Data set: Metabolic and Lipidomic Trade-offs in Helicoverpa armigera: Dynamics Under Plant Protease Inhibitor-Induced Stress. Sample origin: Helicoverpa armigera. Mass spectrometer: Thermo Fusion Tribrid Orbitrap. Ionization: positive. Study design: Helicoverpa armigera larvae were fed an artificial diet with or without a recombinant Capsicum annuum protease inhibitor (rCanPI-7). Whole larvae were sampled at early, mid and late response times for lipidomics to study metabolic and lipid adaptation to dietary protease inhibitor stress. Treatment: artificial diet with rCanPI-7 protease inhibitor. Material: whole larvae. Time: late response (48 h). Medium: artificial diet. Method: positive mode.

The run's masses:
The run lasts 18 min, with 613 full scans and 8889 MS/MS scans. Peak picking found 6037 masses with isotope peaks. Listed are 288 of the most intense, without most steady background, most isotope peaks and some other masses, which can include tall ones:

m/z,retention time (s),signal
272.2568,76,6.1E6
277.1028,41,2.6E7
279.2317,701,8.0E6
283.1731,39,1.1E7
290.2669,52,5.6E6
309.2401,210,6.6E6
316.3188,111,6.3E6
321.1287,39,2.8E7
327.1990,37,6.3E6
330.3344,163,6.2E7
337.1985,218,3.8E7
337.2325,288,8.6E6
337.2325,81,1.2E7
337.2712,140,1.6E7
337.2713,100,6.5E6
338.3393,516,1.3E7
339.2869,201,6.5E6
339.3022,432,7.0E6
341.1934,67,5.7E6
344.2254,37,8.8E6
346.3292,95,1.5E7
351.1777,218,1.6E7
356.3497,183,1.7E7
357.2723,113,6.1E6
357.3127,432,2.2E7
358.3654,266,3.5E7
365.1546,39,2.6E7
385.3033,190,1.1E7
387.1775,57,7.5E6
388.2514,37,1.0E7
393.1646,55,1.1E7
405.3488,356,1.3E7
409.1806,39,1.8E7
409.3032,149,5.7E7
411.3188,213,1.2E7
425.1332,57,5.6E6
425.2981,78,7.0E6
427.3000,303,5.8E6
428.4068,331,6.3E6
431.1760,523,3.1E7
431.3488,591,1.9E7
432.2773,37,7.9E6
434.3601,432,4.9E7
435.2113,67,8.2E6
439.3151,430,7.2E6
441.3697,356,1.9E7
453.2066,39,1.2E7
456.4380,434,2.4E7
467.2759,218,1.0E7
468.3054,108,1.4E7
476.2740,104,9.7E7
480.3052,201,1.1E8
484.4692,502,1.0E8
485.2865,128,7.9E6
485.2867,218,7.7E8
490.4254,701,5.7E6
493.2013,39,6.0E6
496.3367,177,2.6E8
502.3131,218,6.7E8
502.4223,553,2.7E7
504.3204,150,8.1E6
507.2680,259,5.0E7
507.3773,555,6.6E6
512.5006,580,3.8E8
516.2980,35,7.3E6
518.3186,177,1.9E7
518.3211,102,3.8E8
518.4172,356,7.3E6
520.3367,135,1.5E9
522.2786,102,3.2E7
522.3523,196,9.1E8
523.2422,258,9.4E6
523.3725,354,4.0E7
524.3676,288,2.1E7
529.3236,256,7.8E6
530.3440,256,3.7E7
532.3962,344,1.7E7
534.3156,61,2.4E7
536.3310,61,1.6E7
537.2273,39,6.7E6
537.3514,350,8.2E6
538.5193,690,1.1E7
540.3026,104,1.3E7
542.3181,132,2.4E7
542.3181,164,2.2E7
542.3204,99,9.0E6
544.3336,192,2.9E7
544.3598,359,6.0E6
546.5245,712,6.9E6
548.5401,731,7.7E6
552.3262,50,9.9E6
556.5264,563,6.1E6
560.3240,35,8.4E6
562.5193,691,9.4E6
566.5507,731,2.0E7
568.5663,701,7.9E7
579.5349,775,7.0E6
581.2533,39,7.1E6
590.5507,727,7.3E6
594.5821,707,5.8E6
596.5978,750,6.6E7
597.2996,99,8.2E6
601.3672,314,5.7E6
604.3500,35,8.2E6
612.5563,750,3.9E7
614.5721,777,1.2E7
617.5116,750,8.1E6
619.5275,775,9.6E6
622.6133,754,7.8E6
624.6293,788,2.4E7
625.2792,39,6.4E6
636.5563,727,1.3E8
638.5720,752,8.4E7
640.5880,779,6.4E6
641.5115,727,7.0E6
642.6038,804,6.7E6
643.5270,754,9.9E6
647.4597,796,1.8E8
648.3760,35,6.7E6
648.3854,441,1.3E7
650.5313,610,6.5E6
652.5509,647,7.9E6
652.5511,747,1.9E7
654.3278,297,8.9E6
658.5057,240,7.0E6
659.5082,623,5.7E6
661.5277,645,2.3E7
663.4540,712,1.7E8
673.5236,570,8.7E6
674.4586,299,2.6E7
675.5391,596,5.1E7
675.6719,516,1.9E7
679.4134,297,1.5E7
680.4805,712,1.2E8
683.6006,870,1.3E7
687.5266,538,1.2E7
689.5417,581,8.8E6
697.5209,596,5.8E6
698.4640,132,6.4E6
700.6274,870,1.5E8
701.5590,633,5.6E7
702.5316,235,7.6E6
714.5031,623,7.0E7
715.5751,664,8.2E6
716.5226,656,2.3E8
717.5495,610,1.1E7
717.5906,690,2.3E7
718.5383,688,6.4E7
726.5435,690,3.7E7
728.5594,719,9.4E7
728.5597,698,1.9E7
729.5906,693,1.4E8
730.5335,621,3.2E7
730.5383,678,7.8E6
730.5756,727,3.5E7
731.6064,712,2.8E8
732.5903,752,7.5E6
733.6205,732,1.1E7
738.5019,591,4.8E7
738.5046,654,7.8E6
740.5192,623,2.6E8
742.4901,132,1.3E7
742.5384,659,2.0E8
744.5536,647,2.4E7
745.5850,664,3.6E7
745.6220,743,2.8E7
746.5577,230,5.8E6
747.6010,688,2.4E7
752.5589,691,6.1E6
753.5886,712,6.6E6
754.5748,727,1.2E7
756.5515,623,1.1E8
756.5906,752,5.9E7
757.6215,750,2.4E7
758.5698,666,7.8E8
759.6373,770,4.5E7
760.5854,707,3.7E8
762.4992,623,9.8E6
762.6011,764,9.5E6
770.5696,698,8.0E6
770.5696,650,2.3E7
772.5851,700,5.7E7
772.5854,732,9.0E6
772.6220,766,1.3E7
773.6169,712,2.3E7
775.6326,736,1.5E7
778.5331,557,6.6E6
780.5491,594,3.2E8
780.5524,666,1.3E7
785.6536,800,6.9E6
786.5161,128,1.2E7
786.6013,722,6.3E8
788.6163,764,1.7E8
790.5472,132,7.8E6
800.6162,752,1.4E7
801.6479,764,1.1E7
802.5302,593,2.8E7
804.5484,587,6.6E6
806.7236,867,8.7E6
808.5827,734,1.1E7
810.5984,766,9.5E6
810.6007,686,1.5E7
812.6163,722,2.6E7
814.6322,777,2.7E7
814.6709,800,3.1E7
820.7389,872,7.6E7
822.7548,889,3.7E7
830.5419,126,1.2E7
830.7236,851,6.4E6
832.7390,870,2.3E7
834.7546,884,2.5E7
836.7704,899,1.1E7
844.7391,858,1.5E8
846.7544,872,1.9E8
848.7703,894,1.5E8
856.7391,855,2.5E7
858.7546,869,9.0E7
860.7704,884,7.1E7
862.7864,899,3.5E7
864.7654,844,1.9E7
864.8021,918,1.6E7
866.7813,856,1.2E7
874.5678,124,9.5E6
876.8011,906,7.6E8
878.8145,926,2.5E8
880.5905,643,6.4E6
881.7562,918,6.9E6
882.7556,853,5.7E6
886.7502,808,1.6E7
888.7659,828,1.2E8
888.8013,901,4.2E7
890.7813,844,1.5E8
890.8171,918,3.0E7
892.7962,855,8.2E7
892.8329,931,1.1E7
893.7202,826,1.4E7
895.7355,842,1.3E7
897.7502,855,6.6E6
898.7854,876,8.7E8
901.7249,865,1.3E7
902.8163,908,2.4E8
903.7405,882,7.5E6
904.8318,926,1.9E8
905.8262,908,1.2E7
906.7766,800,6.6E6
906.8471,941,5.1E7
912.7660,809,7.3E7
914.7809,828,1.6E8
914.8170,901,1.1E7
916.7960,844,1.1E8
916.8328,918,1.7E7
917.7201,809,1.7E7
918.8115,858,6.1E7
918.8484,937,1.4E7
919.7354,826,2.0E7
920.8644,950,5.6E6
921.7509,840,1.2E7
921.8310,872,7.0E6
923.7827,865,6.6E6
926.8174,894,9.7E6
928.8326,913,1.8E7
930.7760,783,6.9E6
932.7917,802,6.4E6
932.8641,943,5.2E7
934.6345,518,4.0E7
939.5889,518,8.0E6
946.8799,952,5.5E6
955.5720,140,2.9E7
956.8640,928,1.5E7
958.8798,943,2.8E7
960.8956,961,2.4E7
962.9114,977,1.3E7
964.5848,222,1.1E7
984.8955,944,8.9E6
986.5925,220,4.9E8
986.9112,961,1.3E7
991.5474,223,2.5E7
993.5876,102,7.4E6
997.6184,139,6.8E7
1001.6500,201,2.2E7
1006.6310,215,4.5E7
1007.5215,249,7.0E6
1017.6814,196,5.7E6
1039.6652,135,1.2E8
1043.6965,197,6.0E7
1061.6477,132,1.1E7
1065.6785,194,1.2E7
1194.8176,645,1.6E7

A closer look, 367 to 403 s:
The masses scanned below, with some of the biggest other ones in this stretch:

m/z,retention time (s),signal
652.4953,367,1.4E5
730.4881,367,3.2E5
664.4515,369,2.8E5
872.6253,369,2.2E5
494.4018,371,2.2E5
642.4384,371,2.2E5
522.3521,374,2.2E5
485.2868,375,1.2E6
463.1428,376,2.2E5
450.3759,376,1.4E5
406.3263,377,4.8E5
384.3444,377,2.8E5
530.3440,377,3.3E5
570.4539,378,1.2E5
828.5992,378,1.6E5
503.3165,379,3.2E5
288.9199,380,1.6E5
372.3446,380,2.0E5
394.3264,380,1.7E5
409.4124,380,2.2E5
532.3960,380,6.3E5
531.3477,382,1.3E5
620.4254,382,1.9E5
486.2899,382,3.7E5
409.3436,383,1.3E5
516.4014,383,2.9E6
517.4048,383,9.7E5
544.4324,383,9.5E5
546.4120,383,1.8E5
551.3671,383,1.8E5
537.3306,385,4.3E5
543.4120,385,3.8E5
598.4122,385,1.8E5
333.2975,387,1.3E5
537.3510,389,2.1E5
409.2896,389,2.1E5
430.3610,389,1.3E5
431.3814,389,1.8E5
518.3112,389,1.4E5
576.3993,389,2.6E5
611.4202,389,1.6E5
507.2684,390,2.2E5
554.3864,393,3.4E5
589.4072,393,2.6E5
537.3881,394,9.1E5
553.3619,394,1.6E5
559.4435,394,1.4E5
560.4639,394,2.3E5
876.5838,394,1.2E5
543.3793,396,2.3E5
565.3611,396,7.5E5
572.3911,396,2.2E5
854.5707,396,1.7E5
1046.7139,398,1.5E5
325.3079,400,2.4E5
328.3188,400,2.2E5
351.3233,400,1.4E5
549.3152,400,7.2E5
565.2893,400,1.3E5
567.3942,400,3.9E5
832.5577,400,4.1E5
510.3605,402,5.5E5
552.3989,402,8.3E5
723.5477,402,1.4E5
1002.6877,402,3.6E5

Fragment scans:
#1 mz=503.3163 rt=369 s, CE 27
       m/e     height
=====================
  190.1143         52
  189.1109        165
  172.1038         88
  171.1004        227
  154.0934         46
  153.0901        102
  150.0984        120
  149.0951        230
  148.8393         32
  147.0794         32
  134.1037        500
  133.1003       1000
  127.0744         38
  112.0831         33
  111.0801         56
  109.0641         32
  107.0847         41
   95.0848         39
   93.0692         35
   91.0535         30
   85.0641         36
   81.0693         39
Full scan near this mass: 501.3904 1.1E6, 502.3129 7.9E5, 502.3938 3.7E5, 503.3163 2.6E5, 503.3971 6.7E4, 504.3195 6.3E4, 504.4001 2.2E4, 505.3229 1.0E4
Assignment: [M+NH4]+ of C29H40O6, probably CCCc1ccc(C2OC(C(O)CO)C3OC(c4ccc(CCC)cc4)OC(CCC)C3O2)cc1. (p = 0.75) Likely class: Benzene and substituted derivatives. What was isolated is the M+1 isotope of that ion.

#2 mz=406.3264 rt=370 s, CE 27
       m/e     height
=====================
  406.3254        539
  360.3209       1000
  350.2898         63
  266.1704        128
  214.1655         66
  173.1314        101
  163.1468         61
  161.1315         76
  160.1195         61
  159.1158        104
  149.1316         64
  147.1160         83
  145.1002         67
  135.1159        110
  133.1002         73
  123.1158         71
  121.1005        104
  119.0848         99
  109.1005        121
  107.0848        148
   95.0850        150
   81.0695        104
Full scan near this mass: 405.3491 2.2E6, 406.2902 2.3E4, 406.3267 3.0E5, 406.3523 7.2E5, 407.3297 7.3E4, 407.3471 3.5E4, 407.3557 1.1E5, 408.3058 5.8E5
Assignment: By mass alone: 173.1314 C13H17+, 163.1468 C12H19+, 161.1315 C12H17+, 159.1158 C12H15+, 149.1316 C11H17+, 147.1160 C11H15+, 145.1002 C11H13+, 135.1159 C10H15+, 133.1002 C10H13+, 123.1158 C9H15+, 121.1005 C9H13+, 119.0848 C9H11+, 109.1005 C8H13+, 107.0848 C8H11+, 95.0850 C7H11+, 81.0695 C6H9+. The spectrum may be mixed.

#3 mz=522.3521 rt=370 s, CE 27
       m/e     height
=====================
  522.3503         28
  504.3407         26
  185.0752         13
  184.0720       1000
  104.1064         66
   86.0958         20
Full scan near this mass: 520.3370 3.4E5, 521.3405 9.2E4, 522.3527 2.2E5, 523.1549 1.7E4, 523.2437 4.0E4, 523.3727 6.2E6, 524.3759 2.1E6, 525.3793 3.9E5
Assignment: Composition C26H53NO7P+; not identified further. (p = 1.00). Likely class: Glycerophospholipids.
Peak assignments: 522.3503 C26H53NO7P+ (precursor); 184.0720 C5H15NO4P+; 104.1064 C5H14NO+

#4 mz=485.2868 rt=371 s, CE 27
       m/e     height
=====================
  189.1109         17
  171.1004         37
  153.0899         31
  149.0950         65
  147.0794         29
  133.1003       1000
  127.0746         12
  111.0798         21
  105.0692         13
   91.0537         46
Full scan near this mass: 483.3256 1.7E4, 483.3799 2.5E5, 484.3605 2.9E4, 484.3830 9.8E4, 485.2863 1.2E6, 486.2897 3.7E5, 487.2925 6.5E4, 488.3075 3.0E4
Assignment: Level 3: C29H40O6 | [M+H]+ | O1C(c2ccc(CCC)cc2)OC2C(C(O)CO)OC(c3ccc(CCC)cc3)OC2C1CCC or isomer.
Peak assignments: 153.0899 C9H13O2+; 149.0950 C10H13O+; 147.0794 C10H11O+; 133.1003 C10H13+; 111.0798 C7H11O+; 105.0692 C8H9+; 91.0537 C7H7+

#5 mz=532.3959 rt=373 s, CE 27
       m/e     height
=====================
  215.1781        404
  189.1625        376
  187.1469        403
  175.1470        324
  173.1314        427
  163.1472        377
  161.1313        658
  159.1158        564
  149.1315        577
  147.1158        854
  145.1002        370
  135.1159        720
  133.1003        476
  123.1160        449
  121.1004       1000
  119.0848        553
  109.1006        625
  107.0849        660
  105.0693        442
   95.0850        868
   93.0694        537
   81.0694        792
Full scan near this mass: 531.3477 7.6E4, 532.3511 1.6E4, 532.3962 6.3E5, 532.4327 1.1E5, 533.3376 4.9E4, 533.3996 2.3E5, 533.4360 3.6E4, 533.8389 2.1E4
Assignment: Likely formula C32H50O5 ([M+NH4]+, ion C32H54NO5+). (p = 0.98).
Peak assignments: 215.1781 C16H23+; 189.1625 C14H21+; 187.1469 C14H19+; 175.1470 C13H19+; 173.1314 C13H17+; 163.1472 C12H19+; 161.1313 C12H17+; 159.1158 C12H15+; 149.1315 C11H17+; 147.1158 C11H15+; 145.1002 C11H13+; 135.1159 C10H15+; 133.1003 C10H13+; 123.1160 C9H15+; 121.1004 C9H13+; 119.0848 C9H11+; 109.1006 C8H13+; 107.0849 C8H11+; 105.0693 C8H9+; 95.0850 C7H11+; 93.0694 C7H9+; 81.0694 C6H9+

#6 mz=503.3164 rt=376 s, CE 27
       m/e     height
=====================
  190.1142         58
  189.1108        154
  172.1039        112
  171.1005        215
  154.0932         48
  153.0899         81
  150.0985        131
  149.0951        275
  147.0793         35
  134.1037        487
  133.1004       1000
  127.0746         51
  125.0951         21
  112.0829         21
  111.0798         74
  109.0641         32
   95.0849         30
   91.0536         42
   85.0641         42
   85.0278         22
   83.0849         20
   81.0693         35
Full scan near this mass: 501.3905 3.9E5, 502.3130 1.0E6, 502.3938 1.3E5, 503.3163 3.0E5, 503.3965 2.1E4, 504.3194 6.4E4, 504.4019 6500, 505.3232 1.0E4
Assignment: [M+NH4]+ of C29H40O6, probably CCCc1ccc(C2OC(C(O)CO)C3OC(c4ccc(CCC)cc4)OC(CCC)C3O2)cc1. (p = 0.75) Likely class: Benzene and substituted derivatives. What was isolated is the M+1 isotope of that ion.

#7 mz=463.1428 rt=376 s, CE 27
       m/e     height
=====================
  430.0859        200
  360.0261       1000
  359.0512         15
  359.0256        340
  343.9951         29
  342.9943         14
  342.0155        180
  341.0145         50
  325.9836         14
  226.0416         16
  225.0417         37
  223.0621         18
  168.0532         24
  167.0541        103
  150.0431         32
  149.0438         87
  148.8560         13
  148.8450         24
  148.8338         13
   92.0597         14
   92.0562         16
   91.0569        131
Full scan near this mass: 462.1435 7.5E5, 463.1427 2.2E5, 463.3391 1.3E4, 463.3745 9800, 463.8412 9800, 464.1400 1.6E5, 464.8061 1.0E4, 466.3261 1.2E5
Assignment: Likely siloxane background ion. This scan alone may not settle the call. (p = 0.90)

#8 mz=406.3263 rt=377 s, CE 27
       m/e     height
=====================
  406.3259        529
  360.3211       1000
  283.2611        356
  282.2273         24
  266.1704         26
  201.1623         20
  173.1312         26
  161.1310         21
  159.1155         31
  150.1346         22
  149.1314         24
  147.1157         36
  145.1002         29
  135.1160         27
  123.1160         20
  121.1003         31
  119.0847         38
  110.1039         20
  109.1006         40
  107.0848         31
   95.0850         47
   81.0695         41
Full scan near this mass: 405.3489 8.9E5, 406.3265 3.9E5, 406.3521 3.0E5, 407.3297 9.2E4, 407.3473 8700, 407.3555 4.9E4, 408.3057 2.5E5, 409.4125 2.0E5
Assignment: Best ion formula, uncertain: C23H45NNaO3+. This scan alone may not settle the call. (p = 0.86).
Peak assignments: 406.3259 C23H45NNaO3+ (precursor); 360.3211 C22H43NNaO+ (CH2O2 lost); 283.2611 C18H35O2+; 109.1006 C8H13+; 95.0850 C7H11+; 81.0695 C6H9+
Structure candidates for C23H45NO3 [M+Na]+, most likely first: Serinolamide A, CCCCCCCCCCCCCC=CCCC(=O)N(C)C(CO)COC (25%); none of these (75%)

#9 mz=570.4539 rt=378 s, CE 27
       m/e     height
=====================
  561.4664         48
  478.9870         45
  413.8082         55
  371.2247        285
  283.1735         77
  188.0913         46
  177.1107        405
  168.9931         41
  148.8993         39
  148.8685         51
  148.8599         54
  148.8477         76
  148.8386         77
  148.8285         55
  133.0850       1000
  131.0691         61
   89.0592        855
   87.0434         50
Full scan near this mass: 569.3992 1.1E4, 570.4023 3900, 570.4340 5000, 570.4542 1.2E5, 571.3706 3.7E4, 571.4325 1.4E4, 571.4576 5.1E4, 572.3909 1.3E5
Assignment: Likely formula C29H60O9 ([M+NH4]+, ion C29H64NO9+). (p = 0.93). Likely class: Organooxygen compounds.
Peak assignments: 371.2247 C16H35O9+; 283.1735 C12H27O7+; 188.0913 C8H14NO4+; 177.1107 C8H17O4+; 133.0850 C6H13O3+; 131.0691 C6H11O3+; 89.0592 C4H9O2+; 87.0434 C4H7O2+
Structure candidates for C29H60O9 [M+NH4]+, most likely first: CCCCCCCCCCCC(C)OCCOCCOCCOCCOCCOCCOCCOCCO (26%); CCCCCCCCCCCCCOCCOCCOCCOCCOCCOCCOCCOCCO (14%); CCCCCCCCCCC(CC)OCCOCCOCCOCCOCCOCCOCCOCCO (in silico) (4%); CCCCCCC(CCCCCC)OCCOCCOCCOCCOCCOCCOCCOCCO (in silico) (3%); none of these (53%)

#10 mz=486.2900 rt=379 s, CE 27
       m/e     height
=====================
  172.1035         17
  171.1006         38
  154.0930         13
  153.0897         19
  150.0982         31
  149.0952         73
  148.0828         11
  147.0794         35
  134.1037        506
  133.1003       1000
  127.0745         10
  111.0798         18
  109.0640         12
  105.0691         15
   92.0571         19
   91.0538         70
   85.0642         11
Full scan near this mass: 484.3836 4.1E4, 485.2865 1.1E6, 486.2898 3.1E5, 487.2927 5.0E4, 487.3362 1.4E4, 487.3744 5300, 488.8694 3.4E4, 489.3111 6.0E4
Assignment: [M+H]+ of C29H40O6; best candidate, uncertain: CCCc1ccc(C2OC(C(O)CO)C3OC(c4ccc(CCC)cc4)OC(CCC)C3O2)cc1. What was isolated is the M+1 isotope of that ion. (p = 0.61)

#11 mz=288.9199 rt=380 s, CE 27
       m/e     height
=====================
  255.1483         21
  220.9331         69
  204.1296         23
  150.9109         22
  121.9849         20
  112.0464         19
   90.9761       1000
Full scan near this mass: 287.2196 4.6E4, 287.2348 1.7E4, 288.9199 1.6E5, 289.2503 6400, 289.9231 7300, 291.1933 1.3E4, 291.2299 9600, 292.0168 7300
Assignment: Likely inorganic or metal-containing ion. (p = 0.65)

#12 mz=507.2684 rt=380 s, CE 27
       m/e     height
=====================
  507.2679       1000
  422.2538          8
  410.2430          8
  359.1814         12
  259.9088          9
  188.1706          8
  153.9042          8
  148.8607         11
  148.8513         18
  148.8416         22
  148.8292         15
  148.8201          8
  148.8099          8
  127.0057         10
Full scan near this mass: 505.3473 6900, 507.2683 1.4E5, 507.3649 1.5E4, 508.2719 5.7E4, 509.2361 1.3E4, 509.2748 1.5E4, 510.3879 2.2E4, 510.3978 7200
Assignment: Best ion formula, uncertain: C29H40NaO6+. This ion alone may not settle the call.

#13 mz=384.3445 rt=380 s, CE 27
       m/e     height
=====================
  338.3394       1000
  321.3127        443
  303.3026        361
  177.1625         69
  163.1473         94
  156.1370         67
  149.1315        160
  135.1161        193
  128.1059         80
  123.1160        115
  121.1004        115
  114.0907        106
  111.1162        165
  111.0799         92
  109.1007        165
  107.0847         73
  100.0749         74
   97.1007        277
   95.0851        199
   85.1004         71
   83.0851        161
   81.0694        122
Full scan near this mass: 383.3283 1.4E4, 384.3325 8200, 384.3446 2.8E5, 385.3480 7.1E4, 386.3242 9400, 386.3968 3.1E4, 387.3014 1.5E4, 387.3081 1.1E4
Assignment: Likely formula C23H45NO3 ([M+H]+, ion C23H46NO3+). (p = 0.93).
Peak assignments: 338.3394 C22H44NO+ (CH2O2 lost); 321.3127 C22H41O+ (CH5NO2 lost); 303.3026 C22H39+; 177.1625 C13H21+; 163.1473 C12H19+; 156.1370 C9H18NO+; 149.1315 C11H17+; 135.1161 C10H15+; 128.1059 C7H14NO+; 123.1160 C9H15+; 121.1004 C9H13+; 114.0907 C6H12NO+; 111.1162 C8H15+; 111.0799 C7H11O+; 109.1007 C8H13+; 107.0847 C8H11+; 100.0749 C5H10NO+; 97.1007 C7H13+; 95.0851 C7H11+; 85.1004 C6H13+; 83.0851 C6H11+; 81.0694 C6H9+
Structure candidates for C23H45NO3 [M+H]+, most likely first: 23-amino-23-oxotricosanoic acid, NC(=O)CCCCCCCCCCCCCCCCCCCCCC(=O)O (13%); none of these (87%)

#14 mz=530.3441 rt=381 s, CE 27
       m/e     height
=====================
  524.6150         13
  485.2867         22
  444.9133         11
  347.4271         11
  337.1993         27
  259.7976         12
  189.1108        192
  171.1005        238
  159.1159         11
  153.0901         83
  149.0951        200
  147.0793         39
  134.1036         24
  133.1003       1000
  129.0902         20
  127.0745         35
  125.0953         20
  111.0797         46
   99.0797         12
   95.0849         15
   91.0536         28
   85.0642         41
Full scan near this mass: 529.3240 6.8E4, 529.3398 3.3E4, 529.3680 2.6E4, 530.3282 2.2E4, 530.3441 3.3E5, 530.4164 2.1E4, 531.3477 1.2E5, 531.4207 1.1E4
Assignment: Likely formula C31H44O6 ([M+NH4]+, ion C31H48NO6+). (p = 0.88).
Peak assignments: 189.1108 C9H17O4+; 171.1005 C9H15O3+; 153.0901 C9H13O2+; 149.0951 C10H13O+; 133.1003 C10H13+; 111.0797 C7H11O+; 85.0642 C5H9O+

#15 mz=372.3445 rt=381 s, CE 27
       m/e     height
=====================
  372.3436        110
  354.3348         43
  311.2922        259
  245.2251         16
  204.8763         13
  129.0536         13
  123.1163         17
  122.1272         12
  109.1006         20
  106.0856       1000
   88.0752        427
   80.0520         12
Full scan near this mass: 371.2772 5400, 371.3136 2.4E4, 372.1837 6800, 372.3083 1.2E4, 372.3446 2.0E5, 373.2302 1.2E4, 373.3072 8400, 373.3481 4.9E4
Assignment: [M+H]+ of C22H45NO3; probably N,N-bis(2-hydroxyethyl)octadecanamide, CCCCCCCCCCCCCCCCCC(=O)N(CCO)CCO or a near isomer. (p = 0.77). Likely class: Fatty Acyls.
Peak assignments: 372.3436 C22H46NO3+ (precursor); 354.3348 C22H44NO2+ (H2O lost); 311.2922 C20H39O2+ (C2H7NO lost); 106.0856 C4H12NO2+; 88.0752 C4H10NO+

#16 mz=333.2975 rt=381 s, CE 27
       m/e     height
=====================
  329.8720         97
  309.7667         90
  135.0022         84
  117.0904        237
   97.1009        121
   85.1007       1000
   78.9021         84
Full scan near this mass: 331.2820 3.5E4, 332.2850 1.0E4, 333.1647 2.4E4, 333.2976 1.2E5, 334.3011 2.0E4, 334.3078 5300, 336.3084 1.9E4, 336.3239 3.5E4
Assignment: Likely formula C19H40O4 ([M+H]+, ion C19H41O4+). This scan alone may not settle the call. (p = 0.72).
Peak assignments: 117.0904 C6H13O2+; 97.1009 C7H13+; 85.1007 C6H13+

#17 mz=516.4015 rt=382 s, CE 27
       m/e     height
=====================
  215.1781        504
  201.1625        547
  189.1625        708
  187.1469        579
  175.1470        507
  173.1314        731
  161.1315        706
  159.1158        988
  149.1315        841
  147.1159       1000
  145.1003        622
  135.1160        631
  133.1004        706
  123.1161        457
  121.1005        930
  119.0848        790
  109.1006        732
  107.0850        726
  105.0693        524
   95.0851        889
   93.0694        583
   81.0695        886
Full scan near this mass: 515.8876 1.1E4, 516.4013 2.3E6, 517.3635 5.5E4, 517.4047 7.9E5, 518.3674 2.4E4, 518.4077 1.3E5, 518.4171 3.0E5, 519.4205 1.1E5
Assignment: Likely formula C32H50O4 ([M+NH4]+, ion C32H54NO4+). (p = 0.92).
Peak assignments: 215.1781 C16H23+; 201.1625 C15H21+; 189.1625 C14H21+; 187.1469 C14H19+; 175.1470 C13H19+; 173.1314 C13H17+; 161.1315 C12H17+; 159.1158 C12H15+; 149.1315 C11H17+; 147.1159 C11H15+; 145.1003 C11H13+; 135.1160 C10H15+; 133.1004 C10H13+; 123.1161 C9H15+; 121.1005 C9H13+; 119.0848 C9H11+; 109.1006 C8H13+; 107.0850 C8H11+; 105.0693 C8H9+; 95.0851 C7H11+; 93.0694 C7H9+; 81.0695 C6H9+

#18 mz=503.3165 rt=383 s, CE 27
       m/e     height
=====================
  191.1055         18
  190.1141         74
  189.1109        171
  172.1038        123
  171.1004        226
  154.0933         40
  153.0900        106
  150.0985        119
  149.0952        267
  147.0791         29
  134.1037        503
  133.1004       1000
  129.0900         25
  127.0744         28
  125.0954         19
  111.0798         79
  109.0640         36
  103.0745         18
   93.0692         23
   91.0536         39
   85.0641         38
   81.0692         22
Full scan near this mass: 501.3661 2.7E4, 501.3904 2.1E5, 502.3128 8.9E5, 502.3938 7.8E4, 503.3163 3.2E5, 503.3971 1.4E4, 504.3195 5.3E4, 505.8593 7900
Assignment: [M+NH4]+ of C29H40O6, probably CCCc1ccc(C2OC(C(O)CO)C3OC(c4ccc(CCC)cc4)OC(CCC)C3O2)cc1. (p = 0.75) Likely class: Benzene and substituted derivatives. What was isolated is the M+1 isotope of that ion.

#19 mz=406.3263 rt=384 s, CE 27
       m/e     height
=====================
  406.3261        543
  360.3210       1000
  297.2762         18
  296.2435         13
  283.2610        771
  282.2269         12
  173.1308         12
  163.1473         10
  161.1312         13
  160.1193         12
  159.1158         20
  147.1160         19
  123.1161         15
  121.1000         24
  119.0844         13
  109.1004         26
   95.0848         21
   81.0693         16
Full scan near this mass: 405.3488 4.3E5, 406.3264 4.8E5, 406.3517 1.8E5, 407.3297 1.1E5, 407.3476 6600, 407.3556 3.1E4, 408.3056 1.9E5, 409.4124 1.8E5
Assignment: Best ion formula, uncertain: C23H45NNaO3+. This scan alone may not settle the call. (p = 0.83).
Peak assignments: 406.3261 C23H45NNaO3+ (precursor); 360.3210 C22H43NNaO+ (CH2O2 lost); 283.2610 C18H35O2+
Structure candidates for C23H45NO3 [M+Na]+, most likely first: Serinolamide A, CCCCCCCCCCCCCC=CCCC(=O)N(C)C(CO)COC (19%); none of these (81%)

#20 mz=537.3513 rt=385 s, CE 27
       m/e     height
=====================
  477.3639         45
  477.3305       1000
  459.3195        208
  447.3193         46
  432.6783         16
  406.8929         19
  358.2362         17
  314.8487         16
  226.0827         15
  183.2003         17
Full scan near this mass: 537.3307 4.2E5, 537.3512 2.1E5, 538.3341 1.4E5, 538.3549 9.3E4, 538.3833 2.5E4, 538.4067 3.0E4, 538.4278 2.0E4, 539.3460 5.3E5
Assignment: Best ion formula, uncertain: C32H50NaO5+. (p = 0.69) The spectrum may be mixed.
Peak assignments: 477.3305 C30H46NaO3+ (C2H4O2 lost); 459.3195 C30H44NaO2+ (C2H6O3 lost); 447.3193 C29H44NaO2+ (C3H6O3 lost)
Structure candidates for C32H50O5 [M+Na]+, most likely first: Alisol B 23-acetate, CC(=O)OC(CC(C)C1=C2CC(O)C3C4(C)CCC(=O)C(C)(C)C4CCC3(C)C2(C)CC1)C1OC1(C)C (37%); Integracide B, C=C(CCC(C)C1CC=C2C3=C(C(O)C(OC(C)=O)C21C)C1(C)CC(O)C(O)C(C)(C)C1CC3)C(C)C (9%); none of these (54%)

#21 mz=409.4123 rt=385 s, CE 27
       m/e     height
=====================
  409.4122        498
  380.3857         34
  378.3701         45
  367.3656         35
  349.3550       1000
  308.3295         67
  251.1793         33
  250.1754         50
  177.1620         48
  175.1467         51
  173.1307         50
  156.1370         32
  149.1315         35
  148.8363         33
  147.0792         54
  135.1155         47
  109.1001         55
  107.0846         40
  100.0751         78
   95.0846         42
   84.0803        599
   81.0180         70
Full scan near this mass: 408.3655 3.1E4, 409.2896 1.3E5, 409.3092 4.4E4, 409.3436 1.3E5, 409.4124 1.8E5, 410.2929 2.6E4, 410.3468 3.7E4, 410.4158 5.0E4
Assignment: Composition C26H53N2O+; not identified further. (p = 0.95).
Peak assignments: 409.4122 C26H53N2O+ (precursor); 378.3701 C25H48NO+ (CH5N lost); 349.3550 C23H45N2+ (C3H8O lost); 308.3295 C21H42N+; 177.1620 C13H21+; 175.1467 C13H19+; 173.1307 C13H17+; 135.1155 C10H15+; 109.1001 C8H13+; 100.0751 C5H10NO+; 95.0846 C7H11+; 84.0803 C5H10N+

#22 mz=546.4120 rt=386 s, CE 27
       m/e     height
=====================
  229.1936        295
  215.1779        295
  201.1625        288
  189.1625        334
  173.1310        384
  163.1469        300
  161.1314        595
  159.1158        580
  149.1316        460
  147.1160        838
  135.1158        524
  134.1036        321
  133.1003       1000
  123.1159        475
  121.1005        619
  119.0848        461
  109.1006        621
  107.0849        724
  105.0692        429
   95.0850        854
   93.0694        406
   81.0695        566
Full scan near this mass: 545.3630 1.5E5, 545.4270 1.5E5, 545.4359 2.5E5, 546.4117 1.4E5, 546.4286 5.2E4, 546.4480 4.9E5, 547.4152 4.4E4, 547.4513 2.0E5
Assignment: Likely formula C33H52O5 ([M+NH4]+, ion C33H56NO5+). (p = 0.94).
Peak assignments: 229.1936 C17H25+; 215.1779 C16H23+; 201.1625 C15H21+; 189.1625 C14H21+; 173.1310 C13H17+; 163.1469 C12H19+; 161.1314 C12H17+; 159.1158 C12H15+; 149.1316 C11H17+; 147.1160 C11H15+; 135.1158 C10H15+; 133.1003 C10H13+; 123.1159 C9H15+; 121.1005 C9H13+; 119.0848 C9H11+; 109.1006 C8H13+; 107.0849 C8H11+; 105.0692 C8H9+; 95.0850 C7H11+; 93.0694 C7H9+; 81.0695 C6H9+

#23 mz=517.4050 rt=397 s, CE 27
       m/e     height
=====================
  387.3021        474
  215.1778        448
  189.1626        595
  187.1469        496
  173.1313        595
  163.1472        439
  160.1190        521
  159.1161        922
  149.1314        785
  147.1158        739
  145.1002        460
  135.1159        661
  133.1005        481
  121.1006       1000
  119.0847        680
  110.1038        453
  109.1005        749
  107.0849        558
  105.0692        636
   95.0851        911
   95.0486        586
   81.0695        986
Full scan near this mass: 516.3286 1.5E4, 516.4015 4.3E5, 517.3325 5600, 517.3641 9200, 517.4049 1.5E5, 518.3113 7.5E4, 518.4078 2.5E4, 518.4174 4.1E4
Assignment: Best ion formula, uncertain: C32H54NO4+. What was isolated is the M+1 isotope of that ion. (p = 0.51)

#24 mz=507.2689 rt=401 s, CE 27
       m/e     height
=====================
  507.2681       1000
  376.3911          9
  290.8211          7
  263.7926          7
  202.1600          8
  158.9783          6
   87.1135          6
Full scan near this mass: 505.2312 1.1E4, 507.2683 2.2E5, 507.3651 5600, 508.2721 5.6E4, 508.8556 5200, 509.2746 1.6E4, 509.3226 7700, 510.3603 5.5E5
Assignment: Composition C29H40NaO6+; not identified further. This ion alone may not settle the call.

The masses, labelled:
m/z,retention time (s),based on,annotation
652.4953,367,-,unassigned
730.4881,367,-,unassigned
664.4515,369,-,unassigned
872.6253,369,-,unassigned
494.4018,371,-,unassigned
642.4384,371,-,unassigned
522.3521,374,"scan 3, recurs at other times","C26H53NO7P+ (perhaps background, or a peak's tail)"
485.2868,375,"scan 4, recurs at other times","tentatively CCCc1ccc(C2OC(C(O)CO)C3OC(c4ccc(CCC)cc4)OC(CCC)C3O2)cc1 or an isomer, C29H40O6 [M+H]+ (perhaps background, or a peak's tail)"
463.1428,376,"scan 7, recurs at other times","probably a siloxane background ion (perhaps background, or a peak's tail)"
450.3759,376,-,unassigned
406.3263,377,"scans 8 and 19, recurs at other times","tentatively C23H45NNaO3+ (perhaps background, or a peak's tail)"
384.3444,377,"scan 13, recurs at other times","probably C23H45NO3 [M+H]+ (perhaps background, or a peak's tail)"
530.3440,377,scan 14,probably C31H44O6 [M+NH4]+
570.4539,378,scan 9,probably C29H60O9 [M+NH4]+
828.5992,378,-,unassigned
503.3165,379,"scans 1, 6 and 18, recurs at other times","perhaps an isotope peak of C29H44NO6+ (perhaps background, or a peak's tail)"
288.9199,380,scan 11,probably an inorganic or metal-containing ion
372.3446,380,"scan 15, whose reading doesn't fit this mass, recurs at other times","unassigned (perhaps background, or a peak's tail)"
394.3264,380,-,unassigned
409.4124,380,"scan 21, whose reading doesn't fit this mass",unassigned
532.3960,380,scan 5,probably C32H50O5 [M+NH4]+
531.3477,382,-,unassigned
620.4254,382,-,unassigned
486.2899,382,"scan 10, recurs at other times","perhaps an isotope peak of C29H41O6+ (perhaps background, or a peak's tail)"
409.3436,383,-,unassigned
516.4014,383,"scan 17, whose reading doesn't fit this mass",unassigned
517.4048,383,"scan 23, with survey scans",probably an isotope peak of 516.4014
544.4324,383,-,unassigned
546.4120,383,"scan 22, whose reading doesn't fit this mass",unassigned
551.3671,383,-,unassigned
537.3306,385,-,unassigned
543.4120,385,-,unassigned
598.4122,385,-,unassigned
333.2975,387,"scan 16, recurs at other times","probably C19H40O4 [M+H]+ (perhaps background, or a peak's tail)"
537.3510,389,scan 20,tentatively C32H50NaO5+ (the spectrum may be mixed)
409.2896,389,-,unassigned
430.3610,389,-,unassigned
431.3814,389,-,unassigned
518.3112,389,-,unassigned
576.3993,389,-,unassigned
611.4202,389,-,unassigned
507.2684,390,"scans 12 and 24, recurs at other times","tentatively C29H40NaO6+ (perhaps background, or a peak's tail)"
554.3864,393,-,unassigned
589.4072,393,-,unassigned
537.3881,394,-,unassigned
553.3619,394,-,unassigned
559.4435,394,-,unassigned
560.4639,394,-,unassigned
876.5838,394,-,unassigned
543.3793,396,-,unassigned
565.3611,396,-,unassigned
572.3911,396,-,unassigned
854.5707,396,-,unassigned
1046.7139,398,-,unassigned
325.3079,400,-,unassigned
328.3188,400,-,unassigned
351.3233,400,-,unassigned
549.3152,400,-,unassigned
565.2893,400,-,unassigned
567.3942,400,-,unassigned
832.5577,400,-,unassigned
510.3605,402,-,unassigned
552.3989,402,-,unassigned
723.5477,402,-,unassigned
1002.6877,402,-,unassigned